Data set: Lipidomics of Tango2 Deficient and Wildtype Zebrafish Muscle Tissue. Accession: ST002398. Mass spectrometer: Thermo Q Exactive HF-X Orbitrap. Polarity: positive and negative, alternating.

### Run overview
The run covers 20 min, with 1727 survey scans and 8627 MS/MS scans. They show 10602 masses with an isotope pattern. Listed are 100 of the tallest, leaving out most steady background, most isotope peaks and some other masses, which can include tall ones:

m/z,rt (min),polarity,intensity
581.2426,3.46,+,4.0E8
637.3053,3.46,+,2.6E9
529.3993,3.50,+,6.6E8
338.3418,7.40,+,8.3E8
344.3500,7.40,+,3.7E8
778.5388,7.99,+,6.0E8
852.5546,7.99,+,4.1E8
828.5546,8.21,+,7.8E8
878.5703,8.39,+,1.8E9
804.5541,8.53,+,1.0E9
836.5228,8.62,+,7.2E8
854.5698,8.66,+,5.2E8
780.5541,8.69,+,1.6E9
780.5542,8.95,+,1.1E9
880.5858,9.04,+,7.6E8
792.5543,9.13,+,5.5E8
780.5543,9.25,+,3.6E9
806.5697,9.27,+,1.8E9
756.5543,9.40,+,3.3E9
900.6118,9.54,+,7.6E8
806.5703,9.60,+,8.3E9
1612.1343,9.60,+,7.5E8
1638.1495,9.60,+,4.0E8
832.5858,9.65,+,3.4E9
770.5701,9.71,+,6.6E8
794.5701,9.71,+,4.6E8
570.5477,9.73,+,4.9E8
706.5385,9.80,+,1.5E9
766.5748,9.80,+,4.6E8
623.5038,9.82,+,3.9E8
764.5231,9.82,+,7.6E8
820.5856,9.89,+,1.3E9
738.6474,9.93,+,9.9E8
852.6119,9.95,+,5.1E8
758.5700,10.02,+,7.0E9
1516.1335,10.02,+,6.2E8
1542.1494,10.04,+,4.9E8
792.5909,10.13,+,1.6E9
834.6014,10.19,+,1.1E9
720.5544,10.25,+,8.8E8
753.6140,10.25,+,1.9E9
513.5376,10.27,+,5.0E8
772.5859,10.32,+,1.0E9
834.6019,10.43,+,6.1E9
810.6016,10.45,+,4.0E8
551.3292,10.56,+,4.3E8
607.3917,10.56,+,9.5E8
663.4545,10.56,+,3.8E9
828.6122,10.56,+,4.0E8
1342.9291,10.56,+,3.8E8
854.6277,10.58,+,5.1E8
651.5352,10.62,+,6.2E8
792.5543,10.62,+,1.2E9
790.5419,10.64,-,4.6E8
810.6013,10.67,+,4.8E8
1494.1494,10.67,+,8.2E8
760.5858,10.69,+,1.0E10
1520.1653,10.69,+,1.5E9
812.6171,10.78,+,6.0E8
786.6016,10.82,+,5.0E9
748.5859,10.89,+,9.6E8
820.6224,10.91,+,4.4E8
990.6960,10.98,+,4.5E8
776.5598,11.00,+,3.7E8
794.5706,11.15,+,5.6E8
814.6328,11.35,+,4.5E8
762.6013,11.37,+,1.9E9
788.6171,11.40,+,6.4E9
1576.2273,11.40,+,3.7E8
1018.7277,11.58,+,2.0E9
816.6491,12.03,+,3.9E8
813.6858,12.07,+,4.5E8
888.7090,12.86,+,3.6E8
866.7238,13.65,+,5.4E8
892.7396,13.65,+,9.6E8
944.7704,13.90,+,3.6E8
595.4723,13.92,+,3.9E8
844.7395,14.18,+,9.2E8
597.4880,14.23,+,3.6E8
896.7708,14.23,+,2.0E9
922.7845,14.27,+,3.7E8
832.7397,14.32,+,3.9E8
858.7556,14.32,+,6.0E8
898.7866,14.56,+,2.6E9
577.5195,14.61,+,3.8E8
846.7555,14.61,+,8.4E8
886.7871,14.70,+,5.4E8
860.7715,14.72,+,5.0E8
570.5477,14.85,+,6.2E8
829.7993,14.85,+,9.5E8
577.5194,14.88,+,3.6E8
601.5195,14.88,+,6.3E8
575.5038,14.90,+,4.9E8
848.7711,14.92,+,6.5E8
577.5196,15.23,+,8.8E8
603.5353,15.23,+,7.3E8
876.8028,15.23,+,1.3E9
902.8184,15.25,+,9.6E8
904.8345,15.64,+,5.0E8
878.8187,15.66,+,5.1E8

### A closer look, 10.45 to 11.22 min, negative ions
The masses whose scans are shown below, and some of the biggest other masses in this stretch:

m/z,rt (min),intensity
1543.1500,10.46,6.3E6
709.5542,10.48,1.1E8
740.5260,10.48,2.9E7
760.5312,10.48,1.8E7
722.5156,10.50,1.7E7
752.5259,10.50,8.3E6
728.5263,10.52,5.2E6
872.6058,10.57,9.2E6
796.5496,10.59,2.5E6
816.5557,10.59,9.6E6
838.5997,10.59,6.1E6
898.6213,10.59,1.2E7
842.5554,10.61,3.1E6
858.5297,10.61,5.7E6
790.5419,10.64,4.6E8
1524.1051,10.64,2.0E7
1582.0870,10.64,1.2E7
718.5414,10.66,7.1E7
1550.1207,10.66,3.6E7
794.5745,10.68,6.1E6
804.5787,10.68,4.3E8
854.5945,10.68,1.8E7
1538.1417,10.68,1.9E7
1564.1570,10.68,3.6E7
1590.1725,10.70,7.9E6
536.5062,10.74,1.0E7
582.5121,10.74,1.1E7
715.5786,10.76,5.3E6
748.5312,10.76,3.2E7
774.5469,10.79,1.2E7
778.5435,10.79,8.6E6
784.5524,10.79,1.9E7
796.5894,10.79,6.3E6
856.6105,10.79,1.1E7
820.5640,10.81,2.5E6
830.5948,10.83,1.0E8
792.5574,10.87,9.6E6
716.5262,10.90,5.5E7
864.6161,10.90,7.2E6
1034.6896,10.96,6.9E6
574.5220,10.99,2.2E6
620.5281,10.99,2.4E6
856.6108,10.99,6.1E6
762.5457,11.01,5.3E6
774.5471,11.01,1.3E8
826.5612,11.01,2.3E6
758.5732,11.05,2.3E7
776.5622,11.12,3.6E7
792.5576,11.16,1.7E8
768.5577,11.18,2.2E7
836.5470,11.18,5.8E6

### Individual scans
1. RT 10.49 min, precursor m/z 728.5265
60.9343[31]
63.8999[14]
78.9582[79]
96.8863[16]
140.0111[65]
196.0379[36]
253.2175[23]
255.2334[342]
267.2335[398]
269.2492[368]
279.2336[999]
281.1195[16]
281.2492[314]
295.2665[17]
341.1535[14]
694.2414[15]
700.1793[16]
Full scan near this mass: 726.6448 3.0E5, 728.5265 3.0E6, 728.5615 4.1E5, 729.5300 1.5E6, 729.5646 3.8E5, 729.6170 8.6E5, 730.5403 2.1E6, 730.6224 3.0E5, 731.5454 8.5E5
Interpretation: Level 3: PE 35:2 | C40H76NO8P | [M-H]-.

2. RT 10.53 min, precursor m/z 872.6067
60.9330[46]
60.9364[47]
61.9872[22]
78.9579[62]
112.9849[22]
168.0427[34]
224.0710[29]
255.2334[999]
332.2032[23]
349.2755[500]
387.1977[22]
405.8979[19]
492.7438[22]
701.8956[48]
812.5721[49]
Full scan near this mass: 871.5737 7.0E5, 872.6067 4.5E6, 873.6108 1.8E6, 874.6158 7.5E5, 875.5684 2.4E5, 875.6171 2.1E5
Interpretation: Tentative composition C47H87NO11P-. Another ion of the same compound would help confirm this. Confidence 0.66.

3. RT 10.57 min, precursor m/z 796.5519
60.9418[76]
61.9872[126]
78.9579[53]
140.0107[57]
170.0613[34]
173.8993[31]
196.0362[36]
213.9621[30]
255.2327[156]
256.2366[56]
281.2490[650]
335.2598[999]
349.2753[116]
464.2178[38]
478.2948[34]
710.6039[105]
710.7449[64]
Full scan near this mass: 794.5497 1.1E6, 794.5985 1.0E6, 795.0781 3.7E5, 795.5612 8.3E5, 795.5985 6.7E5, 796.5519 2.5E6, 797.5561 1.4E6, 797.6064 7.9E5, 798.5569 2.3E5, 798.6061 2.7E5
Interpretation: Tentative composition C44H79NO9P-. Another ion of the same compound would help confirm this. Confidence 0.73.

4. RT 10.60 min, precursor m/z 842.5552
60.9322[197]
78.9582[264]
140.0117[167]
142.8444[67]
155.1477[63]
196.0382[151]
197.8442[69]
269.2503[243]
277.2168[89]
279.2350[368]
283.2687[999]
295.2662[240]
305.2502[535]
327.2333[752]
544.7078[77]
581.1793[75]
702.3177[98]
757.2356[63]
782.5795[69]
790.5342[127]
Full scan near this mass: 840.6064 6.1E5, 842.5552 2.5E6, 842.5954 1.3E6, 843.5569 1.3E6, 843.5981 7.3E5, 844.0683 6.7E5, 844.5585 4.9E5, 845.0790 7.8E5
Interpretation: Fragments: 305.2502 C20H33O2-, 295.2662 C19H35O2-, 279.2350 C18H31O2-, 269.2503 C17H33O2-, 196.0382 C5H11NO5P-, 140.0117 C2H7NO4P-. Tentative composition C45H81NO11P-. Confidence 0.74.

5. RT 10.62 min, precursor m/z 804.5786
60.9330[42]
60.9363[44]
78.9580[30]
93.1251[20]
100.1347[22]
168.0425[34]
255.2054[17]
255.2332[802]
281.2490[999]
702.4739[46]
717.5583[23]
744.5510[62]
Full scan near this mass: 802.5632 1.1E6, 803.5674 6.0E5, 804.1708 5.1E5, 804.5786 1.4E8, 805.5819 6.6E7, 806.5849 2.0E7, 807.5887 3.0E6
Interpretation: Likely the lipid PC 34:1 (C42H82NO8P, [M+HCOO]-). Confidence 0.88.

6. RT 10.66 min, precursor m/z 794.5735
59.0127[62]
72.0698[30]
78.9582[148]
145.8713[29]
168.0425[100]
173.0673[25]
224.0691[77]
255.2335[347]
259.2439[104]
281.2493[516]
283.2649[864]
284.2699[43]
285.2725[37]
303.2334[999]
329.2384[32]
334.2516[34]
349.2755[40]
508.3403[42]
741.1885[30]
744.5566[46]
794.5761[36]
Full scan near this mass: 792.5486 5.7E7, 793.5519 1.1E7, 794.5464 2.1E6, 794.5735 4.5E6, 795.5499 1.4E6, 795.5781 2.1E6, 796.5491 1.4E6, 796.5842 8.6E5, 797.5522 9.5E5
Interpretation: Ion C45H81NO8P-, likely [M-H]- of C45H82NO8P; structure open. Confidence 0.93.

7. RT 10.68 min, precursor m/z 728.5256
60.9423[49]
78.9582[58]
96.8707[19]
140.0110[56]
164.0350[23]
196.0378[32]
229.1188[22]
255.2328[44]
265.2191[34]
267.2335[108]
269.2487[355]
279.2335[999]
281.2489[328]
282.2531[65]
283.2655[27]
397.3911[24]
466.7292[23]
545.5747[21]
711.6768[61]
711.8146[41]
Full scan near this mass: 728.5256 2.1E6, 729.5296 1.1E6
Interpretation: The fragments point to phosphatidylethanolamine: PE 17:0_18:2, C40H76NO8P, [M-H]-.

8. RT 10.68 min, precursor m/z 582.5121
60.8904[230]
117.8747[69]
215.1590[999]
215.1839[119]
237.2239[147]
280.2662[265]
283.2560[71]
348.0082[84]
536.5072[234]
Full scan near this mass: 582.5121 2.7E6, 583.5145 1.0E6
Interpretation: Mass differences fit CH2O2 to 536.5072. Composition C35H68NO5-; not identified further. Some main peaks are unassigned, so the spectrum may be mixed.

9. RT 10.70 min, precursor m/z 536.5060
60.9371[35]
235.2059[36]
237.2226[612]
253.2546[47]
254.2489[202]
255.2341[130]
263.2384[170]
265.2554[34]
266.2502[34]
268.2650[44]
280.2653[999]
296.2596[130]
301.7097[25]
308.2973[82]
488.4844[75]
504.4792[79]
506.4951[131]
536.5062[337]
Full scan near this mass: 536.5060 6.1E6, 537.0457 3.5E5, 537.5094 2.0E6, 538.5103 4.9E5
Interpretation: Elutes with scan 8, which has this ion among its fragments, so it may be a piece formed before the scan. Without that clue: Fragments: 280.2653 C18H34NO-, 237.2226 C16H29O-. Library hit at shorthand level: Cer 34:1;O2 | C34H67NO3 | [M-H]-.

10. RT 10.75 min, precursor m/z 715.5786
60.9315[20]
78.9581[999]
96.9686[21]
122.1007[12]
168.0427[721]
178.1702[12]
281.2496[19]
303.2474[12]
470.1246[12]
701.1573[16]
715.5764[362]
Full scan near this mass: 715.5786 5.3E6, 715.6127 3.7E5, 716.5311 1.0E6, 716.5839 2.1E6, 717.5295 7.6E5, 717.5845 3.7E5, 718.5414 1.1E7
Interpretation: Tentative composition C40H80N2O6P-. Another ion of the same compound would help confirm this.

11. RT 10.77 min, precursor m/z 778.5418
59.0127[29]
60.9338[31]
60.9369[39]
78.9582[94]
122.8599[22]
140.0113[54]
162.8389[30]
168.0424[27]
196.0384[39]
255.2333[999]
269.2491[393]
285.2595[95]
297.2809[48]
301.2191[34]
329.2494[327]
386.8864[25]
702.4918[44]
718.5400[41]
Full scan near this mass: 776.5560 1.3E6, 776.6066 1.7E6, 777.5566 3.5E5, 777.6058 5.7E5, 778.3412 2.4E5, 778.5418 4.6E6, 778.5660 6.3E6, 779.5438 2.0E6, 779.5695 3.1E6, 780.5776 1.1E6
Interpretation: Ion C44H77NO8P-, likely [M-H]- of C44H78NO8P; structure open. Confidence 0.97. The spectrum may be mixed.
Candidates for C44H78NO8P [M-H]-, with the chance of each:
PE-NMe(16:0/22:5(4Z,7Z,10Z,13Z,16Z)), CCCCCC=CCC=CCC=CCC=CCC=CCCC(=O)OC(COC(=O)CCCCCCCCCCCCCCC)COP(=O)(O)OCCNC 0.11
PE-NMe(22:5(4Z,7Z,10Z,13Z,16Z)/16:0), CCCCCC=CCC=CCC=CCC=CCC=CCCC(=O)OCC(COP(=O)(O)OCCNC)OC(=O)CCCCCCCCCCCCCCC 0.07
something else 0.82

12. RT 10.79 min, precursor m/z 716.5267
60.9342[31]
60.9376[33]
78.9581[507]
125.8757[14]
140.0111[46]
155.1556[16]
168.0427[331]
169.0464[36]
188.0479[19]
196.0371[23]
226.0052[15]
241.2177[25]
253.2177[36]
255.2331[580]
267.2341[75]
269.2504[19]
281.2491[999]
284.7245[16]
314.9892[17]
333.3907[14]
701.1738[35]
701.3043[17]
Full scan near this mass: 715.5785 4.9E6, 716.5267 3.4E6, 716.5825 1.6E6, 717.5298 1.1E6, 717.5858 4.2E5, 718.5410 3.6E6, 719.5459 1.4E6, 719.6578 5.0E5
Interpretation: phosphatidylethanolamine; PE 16:0_18:1; C39H76NO8P; [M-H]-.

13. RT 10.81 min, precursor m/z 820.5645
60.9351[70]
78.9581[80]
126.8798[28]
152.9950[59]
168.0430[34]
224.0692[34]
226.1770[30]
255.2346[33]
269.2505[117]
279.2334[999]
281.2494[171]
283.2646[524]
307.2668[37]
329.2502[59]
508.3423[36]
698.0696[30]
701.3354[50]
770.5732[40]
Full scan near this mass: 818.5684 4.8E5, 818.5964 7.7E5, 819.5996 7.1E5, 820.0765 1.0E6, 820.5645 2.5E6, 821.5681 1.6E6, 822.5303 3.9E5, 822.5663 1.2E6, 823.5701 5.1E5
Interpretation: Tentatively the lipid PC 36:2 (C44H84NO8P, [M+Cl]-). Confidence 0.53.

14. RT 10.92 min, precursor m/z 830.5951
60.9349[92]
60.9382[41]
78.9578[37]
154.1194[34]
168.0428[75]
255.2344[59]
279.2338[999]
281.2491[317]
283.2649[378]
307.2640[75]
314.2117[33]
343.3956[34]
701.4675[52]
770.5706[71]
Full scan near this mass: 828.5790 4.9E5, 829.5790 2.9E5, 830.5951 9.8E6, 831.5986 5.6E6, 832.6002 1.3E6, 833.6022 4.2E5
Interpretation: Elutes with scan 13, and the two masses fit one molecule, C44H84NO8P, as [M+Cl]- there and [M+HCOO]- here. Level 3: PC 36:2 | C44H84NO8P | [M+HCOO]-.

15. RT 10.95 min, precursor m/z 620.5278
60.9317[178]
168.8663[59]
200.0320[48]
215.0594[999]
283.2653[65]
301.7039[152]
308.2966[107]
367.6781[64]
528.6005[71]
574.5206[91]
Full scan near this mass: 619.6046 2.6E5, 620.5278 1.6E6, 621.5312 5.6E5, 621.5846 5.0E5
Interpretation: Tentative composition C38H70NO5-.

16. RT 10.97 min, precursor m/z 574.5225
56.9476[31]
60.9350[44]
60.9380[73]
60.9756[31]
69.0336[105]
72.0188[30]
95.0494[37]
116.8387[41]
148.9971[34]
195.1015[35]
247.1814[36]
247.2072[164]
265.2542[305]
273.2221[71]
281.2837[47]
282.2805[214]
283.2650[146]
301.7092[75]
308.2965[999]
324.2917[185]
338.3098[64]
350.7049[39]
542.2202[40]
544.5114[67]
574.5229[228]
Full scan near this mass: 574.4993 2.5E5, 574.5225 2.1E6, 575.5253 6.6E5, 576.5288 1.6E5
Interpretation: Tentatively the lipid Cer 37:3;O2 (C37H69NO3, [M-H]-). Confidence 0.76.

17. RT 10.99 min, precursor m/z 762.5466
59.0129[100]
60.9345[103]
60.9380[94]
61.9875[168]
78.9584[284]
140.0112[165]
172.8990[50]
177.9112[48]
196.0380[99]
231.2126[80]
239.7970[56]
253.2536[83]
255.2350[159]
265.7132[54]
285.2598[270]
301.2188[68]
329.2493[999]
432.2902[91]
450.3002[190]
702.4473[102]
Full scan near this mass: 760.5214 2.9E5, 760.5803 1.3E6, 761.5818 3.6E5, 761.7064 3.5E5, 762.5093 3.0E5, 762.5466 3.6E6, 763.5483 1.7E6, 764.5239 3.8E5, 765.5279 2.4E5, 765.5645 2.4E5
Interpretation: Composition C44H77NO7P-; not identified further. Confidence 0.96.

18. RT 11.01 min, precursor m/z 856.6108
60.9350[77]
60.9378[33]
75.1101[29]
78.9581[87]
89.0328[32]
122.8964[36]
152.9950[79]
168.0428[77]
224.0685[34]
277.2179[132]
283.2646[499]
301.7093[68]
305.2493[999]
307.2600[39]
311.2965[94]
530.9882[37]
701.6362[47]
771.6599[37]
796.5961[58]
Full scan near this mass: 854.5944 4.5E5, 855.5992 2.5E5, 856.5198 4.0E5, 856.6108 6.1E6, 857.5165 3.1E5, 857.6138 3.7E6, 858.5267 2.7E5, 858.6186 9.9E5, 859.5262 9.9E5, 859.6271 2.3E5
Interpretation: phosphatidylcholine; PC 18:0_20:3; C46H86NO8P; [M+HCOO]-.

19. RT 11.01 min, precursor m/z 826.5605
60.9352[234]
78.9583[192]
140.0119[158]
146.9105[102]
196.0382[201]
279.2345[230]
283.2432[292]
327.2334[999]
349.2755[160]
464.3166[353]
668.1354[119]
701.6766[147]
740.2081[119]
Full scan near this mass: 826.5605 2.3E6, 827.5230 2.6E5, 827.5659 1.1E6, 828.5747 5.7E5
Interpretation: Composition C43H82NNaO10P-; not identified further. Another ion of the same compound would help confirm this. Confidence 0.97.

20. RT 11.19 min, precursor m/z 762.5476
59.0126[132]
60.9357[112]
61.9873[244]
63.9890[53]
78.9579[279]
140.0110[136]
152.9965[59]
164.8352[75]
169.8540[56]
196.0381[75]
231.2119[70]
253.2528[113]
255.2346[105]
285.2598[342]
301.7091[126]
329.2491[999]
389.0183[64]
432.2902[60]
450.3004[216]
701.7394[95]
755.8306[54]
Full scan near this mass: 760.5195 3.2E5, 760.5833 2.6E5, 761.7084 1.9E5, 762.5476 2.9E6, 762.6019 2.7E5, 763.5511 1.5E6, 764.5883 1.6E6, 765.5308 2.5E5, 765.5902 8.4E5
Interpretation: Composition C44H77NO7P-; not identified further. Confidence 0.96. Likely class: Glycerophospholipids.

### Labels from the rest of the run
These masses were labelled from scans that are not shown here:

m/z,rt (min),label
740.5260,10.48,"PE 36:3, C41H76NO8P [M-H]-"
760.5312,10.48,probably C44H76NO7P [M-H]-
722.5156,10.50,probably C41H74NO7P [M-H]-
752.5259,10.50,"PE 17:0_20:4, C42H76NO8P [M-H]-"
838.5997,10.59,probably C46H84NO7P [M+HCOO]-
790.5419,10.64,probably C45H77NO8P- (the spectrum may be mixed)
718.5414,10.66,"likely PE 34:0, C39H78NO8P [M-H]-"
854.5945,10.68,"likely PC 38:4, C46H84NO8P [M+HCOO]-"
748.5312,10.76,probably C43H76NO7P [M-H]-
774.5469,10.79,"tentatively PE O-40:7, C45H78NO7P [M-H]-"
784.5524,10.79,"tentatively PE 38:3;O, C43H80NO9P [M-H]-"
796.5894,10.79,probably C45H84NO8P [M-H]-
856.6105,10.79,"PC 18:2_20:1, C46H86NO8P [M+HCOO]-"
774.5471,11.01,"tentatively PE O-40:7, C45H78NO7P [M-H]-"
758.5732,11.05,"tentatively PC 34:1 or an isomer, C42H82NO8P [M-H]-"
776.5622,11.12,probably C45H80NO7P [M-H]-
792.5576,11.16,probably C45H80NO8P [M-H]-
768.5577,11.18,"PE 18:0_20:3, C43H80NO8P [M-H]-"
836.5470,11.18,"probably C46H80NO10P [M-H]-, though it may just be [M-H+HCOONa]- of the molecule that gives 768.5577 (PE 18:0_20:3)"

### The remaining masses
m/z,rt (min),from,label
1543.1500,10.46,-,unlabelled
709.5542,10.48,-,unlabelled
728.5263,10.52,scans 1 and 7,"PE 35:2, C40H76NO8P [M-H]-"
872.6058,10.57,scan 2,tentatively C47H87NO11P-
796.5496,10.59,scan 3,tentatively C44H79NO9P-
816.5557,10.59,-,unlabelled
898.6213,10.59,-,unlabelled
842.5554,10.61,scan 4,tentatively C45H81NO11P-
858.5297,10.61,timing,probably [M-H+HCOONa]- of the molecule that gives 790.5419 (C45H78NO8P)
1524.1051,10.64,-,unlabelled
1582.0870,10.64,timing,probably [2M-H]- of the molecule that gives 790.5419 (C45H78NO8P)
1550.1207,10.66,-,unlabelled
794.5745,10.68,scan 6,probably C45H82NO8P [M-H]-
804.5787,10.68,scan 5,"likely PC 34:1, C42H82NO8P [M+HCOO]-"
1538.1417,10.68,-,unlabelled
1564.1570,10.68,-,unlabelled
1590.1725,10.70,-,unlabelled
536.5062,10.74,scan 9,"putatively Cer 34:1;O2, C34H67NO3 [M-H]-"
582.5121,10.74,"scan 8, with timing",probably [M+HCOO]- of the molecule that gives 536.5062 (putatively Cer 34:1;O2)
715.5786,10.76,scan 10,tentatively C40H80N2O6P-
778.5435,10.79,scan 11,probably C44H78NO8P [M-H]- (the spectrum may be mixed)
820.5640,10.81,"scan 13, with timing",probably [M+Cl]- of the molecule that gives 830.5948 (PC 36:2)
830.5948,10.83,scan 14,"PC 36:2, C44H84NO8P [M+HCOO]-"
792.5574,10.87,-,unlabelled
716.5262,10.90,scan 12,"PE 16:0_18:1, C39H76NO8P [M-H]-"
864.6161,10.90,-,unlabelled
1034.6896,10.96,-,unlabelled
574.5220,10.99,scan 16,"tentatively Cer 37:3;O2, C37H69NO3 [M-H]-"
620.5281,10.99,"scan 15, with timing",probably [M+HCOO]- of the molecule that gives 574.5220 (tentatively Cer 37:3;O2)
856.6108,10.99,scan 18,"PC 18:0_20:3, C46H86NO8P [M+HCOO]-"
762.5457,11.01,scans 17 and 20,C44H77NO7P-
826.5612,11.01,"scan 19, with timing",probably [M-H+HCOONa]- of the molecule that gives 758.5732 (tentatively PC 34:1 or an isomer)

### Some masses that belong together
- At 10.64 min, 3 masses probably come from one molecule, C45H78NO8P: 790.5419 [M-H]-, 858.5297 [M-H+HCOONa]- and 1582.0870 [2M-H]-.
- At 10.74 min, 2 masses probably come from one molecule, putatively Cer 34:1;O2 (C34H67NO3): 536.5062 [M-H]- and 582.5121 [M+HCOO]-.
- At 10.83 min, 2 masses probably come from one molecule, PC 36:2 (C44H84NO8P): 830.5948 [M+HCOO]- and 820.5640 [M+Cl]-.
- At 10.99 min, 2 masses probably come from one molecule, tentatively Cer 37:3;O2 (C37H69NO3): 574.5220 [M-H]- and 620.5281 [M+HCOO]-.
- At 11.05 min, 2 masses probably come from one molecule, tentatively PC 34:1 or an isomer (C42H82NO8P): 758.5732 [M-H]- and 826.5612 [M-H+HCOONa]-.